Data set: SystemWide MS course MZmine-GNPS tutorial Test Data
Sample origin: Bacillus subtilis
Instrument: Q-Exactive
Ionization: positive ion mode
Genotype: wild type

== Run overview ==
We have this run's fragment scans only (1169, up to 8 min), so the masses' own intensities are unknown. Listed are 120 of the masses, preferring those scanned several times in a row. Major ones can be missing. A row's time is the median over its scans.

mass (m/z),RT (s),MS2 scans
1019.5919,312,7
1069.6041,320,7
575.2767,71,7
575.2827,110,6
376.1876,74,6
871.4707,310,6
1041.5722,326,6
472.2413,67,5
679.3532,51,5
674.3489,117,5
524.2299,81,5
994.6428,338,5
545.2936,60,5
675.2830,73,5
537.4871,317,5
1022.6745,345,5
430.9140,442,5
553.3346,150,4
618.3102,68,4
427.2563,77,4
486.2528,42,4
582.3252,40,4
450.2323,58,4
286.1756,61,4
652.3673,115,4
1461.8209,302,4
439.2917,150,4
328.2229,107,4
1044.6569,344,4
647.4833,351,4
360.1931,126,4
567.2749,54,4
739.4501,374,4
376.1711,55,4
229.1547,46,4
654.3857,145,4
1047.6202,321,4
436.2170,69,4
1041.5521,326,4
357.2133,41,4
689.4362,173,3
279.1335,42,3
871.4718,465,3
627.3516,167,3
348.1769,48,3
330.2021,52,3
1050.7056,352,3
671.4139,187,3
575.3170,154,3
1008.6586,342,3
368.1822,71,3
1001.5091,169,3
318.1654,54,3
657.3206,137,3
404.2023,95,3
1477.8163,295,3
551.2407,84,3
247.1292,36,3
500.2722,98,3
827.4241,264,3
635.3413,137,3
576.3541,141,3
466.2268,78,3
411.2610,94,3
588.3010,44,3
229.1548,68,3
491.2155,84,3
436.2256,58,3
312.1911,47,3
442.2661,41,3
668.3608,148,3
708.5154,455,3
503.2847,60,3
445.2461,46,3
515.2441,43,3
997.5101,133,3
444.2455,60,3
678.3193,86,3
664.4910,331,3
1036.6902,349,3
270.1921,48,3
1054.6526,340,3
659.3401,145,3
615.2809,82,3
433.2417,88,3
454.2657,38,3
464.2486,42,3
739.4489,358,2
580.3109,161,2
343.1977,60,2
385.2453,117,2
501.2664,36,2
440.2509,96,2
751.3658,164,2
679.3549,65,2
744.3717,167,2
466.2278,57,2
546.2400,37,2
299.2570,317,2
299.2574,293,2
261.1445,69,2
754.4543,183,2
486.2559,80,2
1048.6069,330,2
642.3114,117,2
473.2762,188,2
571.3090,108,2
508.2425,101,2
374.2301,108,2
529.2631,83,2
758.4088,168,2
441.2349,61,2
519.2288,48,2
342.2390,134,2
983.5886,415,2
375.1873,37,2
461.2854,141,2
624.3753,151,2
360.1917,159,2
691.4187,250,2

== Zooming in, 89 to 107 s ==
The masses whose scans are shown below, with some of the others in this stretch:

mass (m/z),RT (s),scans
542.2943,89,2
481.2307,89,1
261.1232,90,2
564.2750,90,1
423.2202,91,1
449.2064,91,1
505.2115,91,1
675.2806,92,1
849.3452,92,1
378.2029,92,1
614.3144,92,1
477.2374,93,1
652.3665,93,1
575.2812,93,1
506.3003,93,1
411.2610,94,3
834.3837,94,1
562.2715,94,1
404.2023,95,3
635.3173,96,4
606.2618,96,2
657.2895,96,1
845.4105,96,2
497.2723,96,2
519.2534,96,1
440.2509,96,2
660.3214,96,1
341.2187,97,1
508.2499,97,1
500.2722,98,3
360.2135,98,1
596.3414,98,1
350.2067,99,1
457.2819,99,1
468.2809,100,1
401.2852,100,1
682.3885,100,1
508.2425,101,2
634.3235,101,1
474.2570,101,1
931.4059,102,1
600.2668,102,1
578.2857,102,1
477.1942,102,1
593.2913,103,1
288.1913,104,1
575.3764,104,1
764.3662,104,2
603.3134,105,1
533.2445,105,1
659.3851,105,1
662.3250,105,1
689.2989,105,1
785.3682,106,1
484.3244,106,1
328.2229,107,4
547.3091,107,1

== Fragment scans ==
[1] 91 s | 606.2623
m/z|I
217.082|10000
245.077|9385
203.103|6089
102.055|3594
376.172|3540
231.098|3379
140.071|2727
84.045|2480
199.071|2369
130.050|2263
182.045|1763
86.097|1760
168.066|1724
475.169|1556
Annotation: C24H40N5O13+; most likely C24H39N5O13 as [M+H]+. No structure assigned.
Peaks:
  84.045: C4H6NO+
  86.097: C5H12N+
  102.055: C4H8NO2+
  130.050: C5H8NO3+
  140.071: C7H10NO2+
  168.066: C8H10NO3+
  182.045: C8H8NO4+
  199.071: C8H11N2O4+
  203.103: C8H15N2O4+
  217.082: C8H13N2O5+
  231.098: C9H15N2O5+
  245.077: C9H13N2O6+
  376.172: C15H26N3O8+

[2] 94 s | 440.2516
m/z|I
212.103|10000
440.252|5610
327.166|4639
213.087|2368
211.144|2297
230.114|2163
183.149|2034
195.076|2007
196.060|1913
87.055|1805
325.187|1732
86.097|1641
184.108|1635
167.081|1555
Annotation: C20H34N5O6+; most likely C20H33N5O6 as [M+H]+. No structure assigned.
Peaks:
  86.097: C5H12N+
  87.055: C3H7N2O+
  167.081: C8H11N2O2+
  183.149: C10H19N2O+
  184.108: C8H14N3O2+
  195.076: C9H11N2O3+
  196.060: C9H10NO4+
  211.144: C11H19N2O2+
  212.103: C9H14N3O3+
  213.087: C9H13N2O4+
  230.114: C9H16N3O4+
  325.187: C15H25N4O4+ (C5H9NO2 lost)
  327.166: C14H23N4O5+ (C6H11NO lost)
  440.252: precursor
Candidates for C20H33N5O6 [M+H]+, with the chance of each:
  CC(C)CC(N)C(=O)N1CCCC1C(=O)NC(CC(N)=O)C(=O)N1CCCC1C(=O)O (in silico), p=6%
  CCC(C)C(N)C(=O)N1CCCC1C(=O)NC(CC(N)=O)C(=O)N1CCCC1C(=O)O (in silico), p=4%
  none of these, p=90%

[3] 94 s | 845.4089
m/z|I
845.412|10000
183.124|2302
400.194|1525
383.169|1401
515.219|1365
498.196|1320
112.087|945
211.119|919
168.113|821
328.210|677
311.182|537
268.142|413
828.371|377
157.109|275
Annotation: By mass alone: 168.113 C8H14N3O+, 157.109 C6H13N4O+, 112.087 C5H10N3+.

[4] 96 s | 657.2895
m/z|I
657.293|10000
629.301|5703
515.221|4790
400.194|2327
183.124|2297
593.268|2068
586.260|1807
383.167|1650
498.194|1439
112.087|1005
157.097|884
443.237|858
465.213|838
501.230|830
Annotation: By mass alone: 157.097 C7H13N2O2+, 112.087 C5H10N3+.

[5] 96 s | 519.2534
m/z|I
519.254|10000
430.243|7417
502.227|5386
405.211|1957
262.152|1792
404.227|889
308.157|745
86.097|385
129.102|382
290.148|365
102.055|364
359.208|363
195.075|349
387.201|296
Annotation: C22H36N6NaO7+; most likely C22H36N6O7 as [M+Na]+. No structure assigned. Class: Polypeptides.
Peaks:
  86.097: C5H12N+
  102.055: C4H8NO2+
  129.102: C6H13N2O+
  195.075: C7H12N2NaO3+
  262.152: C12H21N3NaO2+
  290.148: C13H21N3NaO3+
  404.227: C18H31N5NaO4+ (C4H5NO3 lost)
  405.211: C18H30N4NaO5+ (C4H6N2O2 lost)
  430.243: C20H33N5NaO4+ (C2H3NO3 lost)
  502.227: C22H33N5NaO7+ (NH3 lost)
  519.254: precursor
Candidates for C22H36N6O7 [M+Na]+, with the chance of each:
  CCC(C)C(NC(=O)C1CCCN1C(=O)CN)C(=O)N1CCCC1C(=O)NC(CC(N)=O)C(=O)O, p=8%
  CC(C)CC(NC(=O)C1CCCN1C(=O)CN)C(=O)N1CCCC1C(=O)NC(CC(N)=O)C(=O)O (in silico), p=3%
  none of these, p=89%

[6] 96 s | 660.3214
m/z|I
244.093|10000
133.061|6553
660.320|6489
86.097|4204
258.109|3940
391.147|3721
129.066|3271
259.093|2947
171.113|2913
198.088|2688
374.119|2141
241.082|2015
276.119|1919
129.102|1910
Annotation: C27H46N7O12+; most likely C27H45N7O12 as [M+H]+. No structure assigned.
Peaks:
  86.097: C5H12N+
  129.066: C5H9N2O2+
  129.102: C6H13N2O+
  133.061: C4H9N2O3+
  171.113: C8H15N2O2+
  198.088: C8H12N3O3+
  241.082: C10H13N2O5+
  244.093: C9H14N3O5+
  258.109: C10H16N3O5+
  259.093: C10H15N2O6+
  276.119: C10H18N3O6+
  374.119: C14H20N3O9+
  391.147: C14H23N4O9+
  660.320: precursor

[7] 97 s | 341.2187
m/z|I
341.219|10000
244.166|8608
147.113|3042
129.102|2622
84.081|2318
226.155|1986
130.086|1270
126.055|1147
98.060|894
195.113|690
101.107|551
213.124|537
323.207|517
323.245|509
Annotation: [M+H]+ of C16H28N4O4; probably prolylprolyllysine, NCCCCC(NC(=O)C1CCCN1C(=O)C1CCCN1)C(=O)O or a near isomer. Class: Polypeptides.
Peaks:
  84.081: C5H10N+
  98.060: C5H8NO+
  101.107: C5H13N2+
  126.055: C6H8NO2+
  129.102: C6H13N2O+
  130.086: C6H12NO2+
  147.113: C6H15N2O2+ (C10H14N2O2 lost)
  195.113: C10H15N2O2+ (C6H14N2O2 lost)
  213.124: C10H17N2O3+ (C6H12N2O lost)
  226.155: C11H20N3O2+ (C5H9NO2 lost)
  244.166: C11H22N3O3+ (C5H7NO lost)
  323.207: C16H27N4O3+ (H2O lost)
  341.219: precursor
Candidates for C16H28N4O4 [M+H]+, with the chance of each:
  prolylprolyllysine, NCCCCC(NC(=O)C1CCCN1C(=O)C1CCCN1)C(=O)O, p=45%
  none of these, p=55%

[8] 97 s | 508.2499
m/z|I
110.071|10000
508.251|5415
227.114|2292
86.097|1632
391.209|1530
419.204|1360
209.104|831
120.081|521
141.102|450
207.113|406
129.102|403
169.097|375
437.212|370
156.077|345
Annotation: By mass alone: 120.081 C8H10N+, 110.071 C5H8N3+, 86.097 C5H12N+. Commonly read as 110.071 (histidine immonium), 86.097 (leucine or isoleucine immonium), though other structures fit.

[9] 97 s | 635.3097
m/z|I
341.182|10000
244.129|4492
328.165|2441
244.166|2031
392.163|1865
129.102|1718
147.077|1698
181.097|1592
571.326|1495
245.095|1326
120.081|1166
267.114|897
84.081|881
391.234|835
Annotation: By mass alone: 147.077 C5H11N2O3+, 129.102 C6H13N2O+, 120.081 C8H10N+, 84.081 C5H10N+.

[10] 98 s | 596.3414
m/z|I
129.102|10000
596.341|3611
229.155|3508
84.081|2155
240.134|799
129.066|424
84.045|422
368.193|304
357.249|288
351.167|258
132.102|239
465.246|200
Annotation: By mass alone: 129.102 C6H13N2O+, 84.081 C5H10N+. Commonly read as 84.081 (lysine or pipecolate immonium), though other structures fit.

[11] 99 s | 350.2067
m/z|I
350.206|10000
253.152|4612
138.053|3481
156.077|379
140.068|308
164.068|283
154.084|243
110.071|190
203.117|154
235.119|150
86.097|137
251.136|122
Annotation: C16H29N3NaO4+; most likely C16H29N3O4 as [M+Na]+. No structure assigned.
Peaks:
  110.071: C5H8N3+
  138.053: C5H9NNaO2+
  140.068: C5H11NNaO2+
  154.084: C6H13NNaO2+ (C10H16N2O2 lost)
  156.077: C6H10N3O2+ (C10H19NaO2 lost)
  164.068: C7H11NNaO2+ (C9H18N2O2 lost)
  253.152: C11H22N2NaO3+ (C5H7NO lost)
  350.206: precursor
Candidates for C16H29N3O4 [M+Na]+, with the chance of each:
  Val-Leu-Pro, CC(C)CC(NC(=O)C(N)C(C)C)C(=O)N1CCCC1C(=O)O, p=22%
  Val-Ile-Pro, CCC(C)C(NC(=O)C(N)C(C)C)C(=O)N1CCCC1C(=O)O, p=14%
  none of these, p=64%

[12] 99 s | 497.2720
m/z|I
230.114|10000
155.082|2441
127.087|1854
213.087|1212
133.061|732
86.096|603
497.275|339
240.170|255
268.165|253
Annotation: Elutes with scan 5, and the two masses fit one molecule, C22H36N6O7, as [M+Na]+ there and [M+H]+ here. Tentatively CCC(C)C(NC(=O)C1CCCN1C(=O)CN)C(=O)N1CCCC1C(=O)NC(CC(N)=O)C(=O)O or a related isomer (C22H36N6O7, [M+H]+).
Peaks:
  86.096: C5H12N+
  127.087: C6H11N2O+
  133.061: C4H9N2O3+
  155.082: C7H11N2O2+
  213.087: C9H13N2O4+
  230.114: C9H16N3O4+
  497.275: precursor

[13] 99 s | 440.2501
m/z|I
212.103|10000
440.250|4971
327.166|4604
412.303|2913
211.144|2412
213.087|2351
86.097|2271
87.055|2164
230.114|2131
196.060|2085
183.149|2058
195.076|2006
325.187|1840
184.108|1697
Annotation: C20H34N5O6+; most likely C20H33N5O6 as [M+H]+. No structure assigned.
Peaks:
  86.097: C5H12N+
  87.055: C3H7N2O+
  183.149: C10H19N2O+
  184.108: C8H14N3O2+
  195.076: C9H11N2O3+
  196.060: C9H10NO4+
  211.144: C11H19N2O2+
  212.103: C9H14N3O3+
  213.087: C9H13N2O4+
  230.114: C9H16N3O4+
  325.187: C15H25N4O4+ (C5H9NO2 lost)
  327.166: C14H23N4O5+ (C6H11NO lost)
  440.250: precursor
Candidates for C20H33N5O6 [M+H]+, with the chance of each:
  CC(C)CC(N)C(=O)N1CCCC1C(=O)NC(CC(N)=O)C(=O)N1CCCC1C(=O)O (in silico), p=6%
  CCC(C)C(N)C(=O)N1CCCC1C(=O)NC(CC(N)=O)C(=O)N1CCCC1C(=O)O (in silico), p=4%
  none of these, p=90%

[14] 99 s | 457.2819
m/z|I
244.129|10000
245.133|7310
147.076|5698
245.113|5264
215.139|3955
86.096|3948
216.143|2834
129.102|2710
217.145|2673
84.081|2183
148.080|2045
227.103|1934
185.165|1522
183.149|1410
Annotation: By mass alone: 147.076 C5H11N2O3+, 129.102 C6H13N2O+, 86.096 C5H12N+, 84.081 C5H10N+. Commonly read as 86.096 (leucine or isoleucine immonium), 84.081 (lysine or pipecolate immonium), though other structures fit.

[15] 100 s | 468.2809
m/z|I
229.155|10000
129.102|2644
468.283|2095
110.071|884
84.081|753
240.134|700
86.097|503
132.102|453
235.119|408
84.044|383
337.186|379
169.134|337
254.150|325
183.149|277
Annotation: Best ion formula, uncertain: C22H38N5O6+.
Peaks:
  84.081: C5H10N+
  86.097: C5H12N+
  110.071: C5H8N3+
  129.102: C6H13N2O+
  132.102: C6H14NO2+
  229.155: C11H21N2O3+
  235.119: C11H15N4O2+
  240.134: C11H18N3O3+
  468.283: precursor

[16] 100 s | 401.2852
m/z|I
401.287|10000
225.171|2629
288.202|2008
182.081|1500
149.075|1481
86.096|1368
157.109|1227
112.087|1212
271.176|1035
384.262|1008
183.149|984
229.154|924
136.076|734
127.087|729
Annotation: By mass alone: 157.109 C6H13N4O+, 136.076 C8H10NO+, 127.087 C6H11N2O+, 112.087 C5H10N3+, 86.096 C5H12N+. Commonly read as 136.076 (tyrosine immonium), 86.096 (leucine or isoleucine immonium), though other structures fit.

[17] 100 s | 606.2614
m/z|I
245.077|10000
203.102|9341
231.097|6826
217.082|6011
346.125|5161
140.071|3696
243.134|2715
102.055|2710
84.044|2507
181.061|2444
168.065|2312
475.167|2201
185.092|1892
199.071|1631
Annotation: C24H40N5O13+; most likely C24H39N5O13 as [M+H]+. No structure assigned.
Peaks:
  84.044: C4H6NO+
  102.055: C4H8NO2+
  140.071: C7H10NO2+
  168.065: C8H10NO3+
  181.061: C8H9N2O3+
  185.092: C8H13N2O3+
  199.071: C8H11N2O4+
  203.102: C8H15N2O4+
  217.082: C8H13N2O5+
  231.097: C9H15N2O5+
  243.134: C11H19N2O4+
  245.077: C9H13N2O6+
  346.125: C13H20N3O8+
  475.167: C18H27N4O11+ (C6H13NO2 lost)

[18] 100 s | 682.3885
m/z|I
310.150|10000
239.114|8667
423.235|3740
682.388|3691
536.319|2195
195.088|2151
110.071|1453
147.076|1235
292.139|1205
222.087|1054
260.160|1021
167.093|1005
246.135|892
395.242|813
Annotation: C30H52N9O9+; most likely C30H51N9O9 as [M+H]+. No structure assigned.
Peaks:
  110.071: C5H8N3+
  147.076: C5H11N2O3+
  167.093: C7H11N4O+
  195.088: C8H11N4O2+
  222.087: C10H12N3O3+
  239.114: C10H15N4O3+
  246.135: C12H16N5O+
  260.160: C11H22N3O4+
  292.139: C12H22NO7+
  536.319: C25H42N7O6+ (C5H10N2O3 lost)
  682.388: precursor

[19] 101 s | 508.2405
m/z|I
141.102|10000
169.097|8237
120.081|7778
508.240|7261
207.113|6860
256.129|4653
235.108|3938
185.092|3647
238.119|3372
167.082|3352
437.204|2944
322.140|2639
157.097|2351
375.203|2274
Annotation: C23H34N5O8+; most likely C23H33N5O8 as [M+H]+. No structure assigned.
Peaks:
  120.081: C8H10N+
  141.102: C7H13N2O+
  157.097: C7H13N2O2+
  167.082: C8H11N2O2+
  169.097: C8H13N2O2+
  185.092: C8H13N2O3+
  207.113: C11H15N2O2+
  235.108: C12H15N2O3+
  238.119: C11H16N3O3+
  256.129: C11H18N3O4+
  322.140: C15H20N3O5+ (C8H14N2O3 lost)
  437.204: C20H29N4O7+ (C3H5NO lost)
  508.240: precursor
Candidates for C23H33N5O8 [M+H]+, with the chance of each:
  CC(N)C(=O)N1CCCC1C(=O)NC(CO)C(=O)NC(Cc1ccccc1)C(=O)NC(CO)C(=O)O (in silico), p=20%
  none of these, p=80%

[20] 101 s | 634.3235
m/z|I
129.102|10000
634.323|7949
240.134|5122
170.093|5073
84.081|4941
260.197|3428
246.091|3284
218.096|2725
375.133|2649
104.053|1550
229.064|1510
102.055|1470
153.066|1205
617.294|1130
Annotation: Tentative formulas, best first: C34H44N5O7+ 0.57. If right, neutral C34H43N5O7, [M+H]+. If C34H44N5O7+: fragments: 260.197 C12H26N3O3+, 246.091 C17H12NO+, 240.134 C11H18N3O3+, 229.064 C17H9O+, 218.096 C16H12N+, 170.093 C7H12N3O2+, 153.066 C7H9N2O2+, 129.102 C6H13N2O+, 102.055 C4H8NO2+, 84.081 C5H10N+.

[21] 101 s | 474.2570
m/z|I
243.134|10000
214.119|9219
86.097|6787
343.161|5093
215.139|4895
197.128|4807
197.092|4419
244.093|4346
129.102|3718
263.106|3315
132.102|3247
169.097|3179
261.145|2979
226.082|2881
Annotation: C20H36N5O8+; most likely C20H35N5O8 as [M+H]+. No structure assigned.
Peaks:
  86.097: C5H12N+
  129.102: C6H13N2O+
  132.102: C6H14NO2+
  169.097: C8H13N2O2+
  197.092: C9H13N2O3+
  197.128: C10H17N2O2+
  214.119: C9H16N3O3+
  215.139: C10H19N2O3+
  226.082: C9H12N3O4+
  243.134: C11H19N2O4+
  244.093: C9H14N3O5+
  261.145: C11H21N2O5+
  343.161: C14H23N4O6+ (C6H13NO2 lost)
Candidates for C20H35N5O8 [M+H]+, with the chance of each:
  CC(C)CC(NC(=O)C(CCC(=O)O)NC(=O)C(CC(N)=O)NC(=O)C(N)C(C)C)C(=O)O (in silico), p=11%
  CCC(C)C(NC(=O)C(CCC(=O)O)NC(=O)C(CC(N)=O)NC(=O)C(N)C(C)C)C(=O)O (in silico), p=4%
  none of these, p=85%

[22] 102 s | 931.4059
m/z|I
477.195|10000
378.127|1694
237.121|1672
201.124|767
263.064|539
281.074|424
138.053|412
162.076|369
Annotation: Composition C40H60N8NaO16+; not identified further.
Peaks:
  201.124: C9H17N2O3+

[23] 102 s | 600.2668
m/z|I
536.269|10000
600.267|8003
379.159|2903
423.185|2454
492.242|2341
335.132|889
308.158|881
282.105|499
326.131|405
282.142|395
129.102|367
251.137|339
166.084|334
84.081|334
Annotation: C24H43N5NaO9S+; most likely C24H43N5O9S as [M+Na]+. No structure assigned. Another ion of the same compound would help confirm this.
Peaks:
  423.185: C17H28N4NaO7+ (C7H15NO2S lost)
  492.242: C21H35N5NaO7+ (C3H8O2S lost)
  536.269: C23H39N5NaO8+ (CH4OS lost)
  600.267: precursor

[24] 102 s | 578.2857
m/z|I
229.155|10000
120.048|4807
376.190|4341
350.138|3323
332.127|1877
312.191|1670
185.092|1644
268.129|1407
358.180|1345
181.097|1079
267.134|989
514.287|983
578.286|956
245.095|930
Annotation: Elutes with scan 23, and together they fit one molecule, C24H43N5O9S, as [M+Na]+ there and [M+H]+ here. That would make the ion C24H44N5O9S+.
Peaks:
  120.048: C4H10NOS+
  181.097: C9H13N2O2+
  185.092: C8H13N2O3+
  229.155: C11H21N2O3+
  267.134: C13H19N2O4+
  268.129: C12H18N3O4+
  332.127: C13H22N3O5S+
  350.138: C13H24N3O6S+
  358.180: C16H28N3O4S+
  376.190: C16H30N3O5S+
  514.287: C23H40N5O8+ (CH4OS lost)
  578.286: precursor

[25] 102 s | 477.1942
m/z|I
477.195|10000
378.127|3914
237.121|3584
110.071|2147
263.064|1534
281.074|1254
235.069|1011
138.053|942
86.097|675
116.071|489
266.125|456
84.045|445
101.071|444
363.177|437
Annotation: C20H30N4NaO8+; most likely C20H30N4O8 as [M+Na]+. No structure assigned.
Peaks:
  84.045: C4H6NO+
  86.097: C5H12N+
  101.071: C4H9N2O+
  110.071: C5H8N3+
  116.071: C5H10NO2+
  138.053: C5H9NNaO2+
  235.069: C9H12N2NaO4+
  237.121: C10H18N2NaO3+
  263.064: C10H12N2NaO5+
  281.074: C10H14N2NaO6+ (C10H16N2O2 lost)
  378.127: C15H21N3NaO7+ (C5H9NO lost)
  477.195: precursor
Candidates for C20H30N4O8 [M+Na]+, with the chance of each:
  CC(C)C(NC(=O)C1CCCN1C(=O)C(CCC(=O)O)NC(=O)C1CCC(=O)N1)C(=O)O (in silico), p=13%
  none of these, p=87%

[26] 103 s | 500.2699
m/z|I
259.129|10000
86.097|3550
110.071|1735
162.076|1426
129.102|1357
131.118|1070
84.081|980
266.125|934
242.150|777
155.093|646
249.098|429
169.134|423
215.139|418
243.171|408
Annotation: By mass alone: 162.076 C6H12NO4+, 155.093 C6H11N4O+, 131.118 C6H15N2O+, 129.102 C6H13N2O+, 110.071 C5H8N3+, 86.097 C5H12N+, 84.081 C5H10N+. Commonly read as 110.071 (histidine immonium), 86.097 (leucine or isoleucine immonium), though other structures fit.

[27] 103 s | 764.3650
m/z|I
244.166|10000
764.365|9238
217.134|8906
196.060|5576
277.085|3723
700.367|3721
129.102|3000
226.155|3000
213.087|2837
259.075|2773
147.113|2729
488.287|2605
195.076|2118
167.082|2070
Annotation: C35H54N7O10S+; most likely C35H53N7O10S as [M+H]+. No structure assigned.
Peaks:
  129.102: C6H13N2O+
  147.113: C6H15N2O2+
  167.082: C8H11N2O2+
  195.076: C9H11N2O3+
  213.087: C9H13N2O4+
  217.134: C13H17N2O+
  226.155: C11H20N3O2+
  244.166: C11H22N3O3+
  277.085: C10H17N2O5S+
  700.367: C34H50N7O9+ (CH4OS lost)
  764.365: precursor
Candidates for C35H53N7O10S [M+H]+, with the chance of each:
  CS(=O)CCC(NC(=O)C(N)CCC(=O)O)C(=O)N1CCCC1C(=O)NC(Cc1ccccc1)C(=O)N1CCCC1C(=O)NC(CCCCN)C(=O)O (in silico), p=23%
  none of these, p=77%

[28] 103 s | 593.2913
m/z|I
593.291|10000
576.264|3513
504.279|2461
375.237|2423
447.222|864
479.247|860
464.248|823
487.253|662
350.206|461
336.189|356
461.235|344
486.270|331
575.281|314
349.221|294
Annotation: C25H42N6NaO9+; most likely C25H42N6O9 as [M+Na]+. No structure assigned.
Peaks:
  349.221: C16H30N4NaO3+
  350.206: C16H29N3NaO4+
  447.222: C20H32N4NaO6+ (C5H10N2O3 lost)
  461.235: C18H33N6O8+ (C7H9NaO lost)
  464.248: C20H35N5NaO6+ (C5H7NO3 lost)
  504.279: C23H39N5NaO6+ (C2H3NO3 lost)
  575.281: C25H40N6NaO8+ (H2O lost)
  576.264: C25H39N5NaO9+ (NH3 lost)
  593.291: precursor

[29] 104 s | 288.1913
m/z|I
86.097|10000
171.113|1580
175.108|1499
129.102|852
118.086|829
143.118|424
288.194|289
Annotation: Tentatively Ile-Gly-Val, CCC(C)C(N)C(=O)NCC(=O)NC(C(=O)O)C(C)C or a related isomer (C13H25N3O4, [M+H]+).
Peaks:
  86.097: C5H12N+
  118.086: C5H12NO2+ (C8H14N2O2 lost)
  129.102: C6H13N2O+ (C7H13NO3 lost)
  143.118: C7H15N2O+ (C6H11NO3 lost)
  171.113: C8H15N2O2+ (C5H11NO2 lost)
  175.108: C7H15N2O3+ (C6H11NO lost)
  288.194: precursor

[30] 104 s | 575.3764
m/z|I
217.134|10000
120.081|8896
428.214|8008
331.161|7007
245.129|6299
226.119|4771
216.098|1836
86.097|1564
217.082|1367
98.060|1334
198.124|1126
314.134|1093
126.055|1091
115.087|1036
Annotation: C26H51N6O8+; most likely C13H25N3O4 as [2M+H]+. No structure assigned. Another ion of the same compound would help confirm this.
Peaks:
  86.097: C5H12N+
  98.060: C5H8NO+
  115.087: C5H11N2O+
  120.081: C8H10N+
  126.055: C6H8NO2+
  198.124: C9H16N3O2+
  216.098: C8H14N3O4+
  217.082: C8H13N2O5+
  217.134: C13H17N2O+
  226.119: C10H16N3O3+
  245.129: C14H17N2O2+
  314.134: C13H20N3O6+
  331.161: C13H23N4O6+
  428.214: C20H32N2O8+•

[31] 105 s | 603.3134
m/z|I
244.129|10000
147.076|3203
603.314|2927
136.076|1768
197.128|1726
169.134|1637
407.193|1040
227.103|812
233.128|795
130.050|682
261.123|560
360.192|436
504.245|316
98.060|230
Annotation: [M+H]+ of C29H42N6O8; probably CC(C)C(N)C(=O)N1CCCC1C(=O)NC(Cc1ccc(O)cc1)C(=O)N1CCCC1C(=O)NC(CCC(N)=O)C(=O)O or a near isomer.
Peaks:
  130.050: C5H8NO3+
  136.076: C8H10NO+
  147.076: C5H11N2O3+
  169.134: C9H17N2O+
  197.128: C10H17N2O2+
  227.103: C10H15N2O4+
  233.128: C13H17N2O2+
  244.129: C10H18N3O4+
  261.123: C14H17N2O3+
  360.192: C19H26N3O4+
  407.193: C19H27N4O6+ (C10H16N2O2 lost)
  603.314: precursor

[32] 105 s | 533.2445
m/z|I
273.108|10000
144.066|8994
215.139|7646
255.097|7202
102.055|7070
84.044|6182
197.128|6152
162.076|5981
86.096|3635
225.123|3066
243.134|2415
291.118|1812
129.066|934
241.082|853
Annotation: By mass alone: 162.076 C6H12NO4+, 144.066 C6H10NO3+, 129.066 C5H9N2O2+, 102.055 C4H8NO2+, 86.096 C5H12N+, 84.044 C4H6NO+. Commonly read as 86.096 (leucine or isoleucine immonium), 84.044 (glutamate or glutamine fragment), though other structures fit. Tentative formulas, best first: C22H37N4O11+ 0.33.

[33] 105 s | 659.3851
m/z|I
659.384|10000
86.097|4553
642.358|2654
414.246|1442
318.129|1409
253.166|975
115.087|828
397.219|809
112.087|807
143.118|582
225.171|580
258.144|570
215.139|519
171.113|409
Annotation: By mass alone: 171.113 C8H15N2O2+, 143.118 C7H15N2O+, 115.087 C5H11N2O+, 112.087 C5H10N3+, 86.097 C5H12N+. Commonly read as 86.097 (leucine or isoleucine immonium), though other structures fit.

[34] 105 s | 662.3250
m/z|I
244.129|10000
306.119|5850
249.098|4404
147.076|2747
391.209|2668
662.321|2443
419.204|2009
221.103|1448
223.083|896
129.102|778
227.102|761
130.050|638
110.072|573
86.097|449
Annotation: C29H44N9O9+; most likely C29H43N9O9 as [M+H]+. No structure assigned.
Peaks:
  86.097: C5H12N+
  110.072: C5H8N3+
  129.102: C6H13N2O+
  130.050: C5H8NO3+
  147.076: C5H11N2O3+
  221.103: C10H13N4O2+
  223.083: C9H11N4O3+
  227.102: C10H15N2O4+
  244.129: C10H18N3O4+
  249.098: C11H13N4O3+
  391.209: C18H27N6O4+
  662.321: precursor
Candidates for C29H43N9O9 [M+H]+, with the chance of each:
  CC(C)CC(NC(=O)CNC(=O)C(Cc1cnc[nH]1)NC(=O)C1CCC(=O)N1)C(=O)N1CCCC1C(=O)NC(CCC(N)=O)C(=O)O (in silico), p=12%
  CCC(C)C(NC(=O)CNC(=O)C(Cc1cnc[nH]1)NC(=O)C1CCC(=O)N1)C(=O)N1CCCC1C(=O)NC(CCC(N)=O)C(=O)O (in silico), p=9%
  none of these, p=79%

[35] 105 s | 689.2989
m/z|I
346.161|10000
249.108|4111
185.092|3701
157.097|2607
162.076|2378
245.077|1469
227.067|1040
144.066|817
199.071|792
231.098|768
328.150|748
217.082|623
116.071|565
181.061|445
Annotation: By mass alone: 162.076 C6H12NO4+, 157.097 C7H13N2O2+, 144.066 C6H10NO3+, 116.071 C5H10NO2+.

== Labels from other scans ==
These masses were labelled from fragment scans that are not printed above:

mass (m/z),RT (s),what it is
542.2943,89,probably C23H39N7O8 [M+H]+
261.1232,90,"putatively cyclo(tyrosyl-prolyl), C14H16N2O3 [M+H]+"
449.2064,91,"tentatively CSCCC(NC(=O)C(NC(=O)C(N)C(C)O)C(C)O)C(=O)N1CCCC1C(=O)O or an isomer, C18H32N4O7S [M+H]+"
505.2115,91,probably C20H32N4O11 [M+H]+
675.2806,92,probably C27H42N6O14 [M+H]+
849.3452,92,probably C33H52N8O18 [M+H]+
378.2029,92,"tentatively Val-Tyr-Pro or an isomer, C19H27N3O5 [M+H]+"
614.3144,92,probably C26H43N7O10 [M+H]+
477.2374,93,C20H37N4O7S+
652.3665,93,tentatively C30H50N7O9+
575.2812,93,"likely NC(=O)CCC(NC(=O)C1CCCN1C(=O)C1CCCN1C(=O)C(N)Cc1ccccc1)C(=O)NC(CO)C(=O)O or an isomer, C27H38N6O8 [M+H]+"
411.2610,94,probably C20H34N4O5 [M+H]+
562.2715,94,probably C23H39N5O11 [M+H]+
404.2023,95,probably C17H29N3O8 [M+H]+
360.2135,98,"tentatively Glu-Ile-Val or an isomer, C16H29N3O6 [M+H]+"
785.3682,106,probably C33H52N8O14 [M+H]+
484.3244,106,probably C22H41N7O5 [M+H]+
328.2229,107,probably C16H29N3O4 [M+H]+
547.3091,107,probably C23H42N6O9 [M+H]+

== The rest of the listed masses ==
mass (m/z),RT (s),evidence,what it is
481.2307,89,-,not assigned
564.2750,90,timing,probably [M+Na]+ of the molecule that gives 542.2943 (C23H39N7O8)
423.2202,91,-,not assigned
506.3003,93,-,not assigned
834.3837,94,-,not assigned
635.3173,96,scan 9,not assigned
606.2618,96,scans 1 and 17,probably C24H39N5O13 [M+H]+
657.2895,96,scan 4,not assigned
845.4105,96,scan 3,not assigned
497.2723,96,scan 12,"tentatively CCC(C)C(NC(=O)C1CCCN1C(=O)CN)C(=O)N1CCCC1C(=O)NC(CC(N)=O)C(=O)O or an isomer, C22H36N6O7 [M+H]+"
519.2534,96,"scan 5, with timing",probably [M+Na]+ of the molecule that gives 497.2723 (C22H36N6O7)
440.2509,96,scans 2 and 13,probably C20H33N5O6 [M+H]+
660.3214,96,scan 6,probably C27H45N7O12 [M+H]+
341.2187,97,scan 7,"likely prolylprolyllysine or an isomer, C16H28N4O4 [M+H]+"
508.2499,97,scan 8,not assigned
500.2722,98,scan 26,not assigned
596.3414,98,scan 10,not assigned
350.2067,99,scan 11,probably C16H29N3O4 [M+Na]+
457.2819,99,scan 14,not assigned
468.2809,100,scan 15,tentatively C22H38N5O6+
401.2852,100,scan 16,not assigned
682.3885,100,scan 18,probably C30H51N9O9 [M+H]+
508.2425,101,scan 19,probably C23H33N5O8 [M+H]+
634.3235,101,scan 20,not assigned
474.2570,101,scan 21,probably C20H35N5O8 [M+H]+
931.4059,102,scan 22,C40H60N8NaO16+
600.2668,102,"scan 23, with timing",probably [M+Na]+ of the molecule that gives 578.2857 (C24H43N5O9S)
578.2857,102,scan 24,probably C24H43N5O9S [M+H]+
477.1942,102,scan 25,probably C20H30N4O8 [M+Na]+
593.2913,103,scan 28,probably C25H42N6O9 [M+Na]+
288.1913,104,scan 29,"tentatively Ile-Gly-Val or an isomer, C13H25N3O4 [M+H]+"
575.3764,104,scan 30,probably C13H25N3O4 [2M+H]+
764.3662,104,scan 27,probably C35H53N7O10S [M+H]+
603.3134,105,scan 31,"likely CC(C)C(N)C(=O)N1CCCC1C(=O)NC(Cc1ccc(O)cc1)C(=O)N1CCCC1C(=O)NC(CCC(N)=O)C(=O)O or an isomer, C29H42N6O8 [M+H]+"
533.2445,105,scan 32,not assigned
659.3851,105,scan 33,not assigned
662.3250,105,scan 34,probably C29H43N9O9 [M+H]+
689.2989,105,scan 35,not assigned

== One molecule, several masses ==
- At 89 s, 2 masses probably come from one molecule, C23H39N7O8: 542.2943 [M+H]+ and 564.2750 [M+Na]+.
- At 96 s, 2 masses probably come from one molecule, tentatively CCC(C)C(NC(=O)C1CCCN1C(=O)CN)C(=O)N1CCCC1C(=O)NC(CC(N)=O)C(=O)O or an isomer (C22H36N6O7): 497.2723 [M+H]+ and 519.2534 [M+Na]+.
- At 102 s, 2 masses probably come from one molecule, C24H43N5O9S: 578.2857 [M+H]+ and 600.2668 [M+Na]+.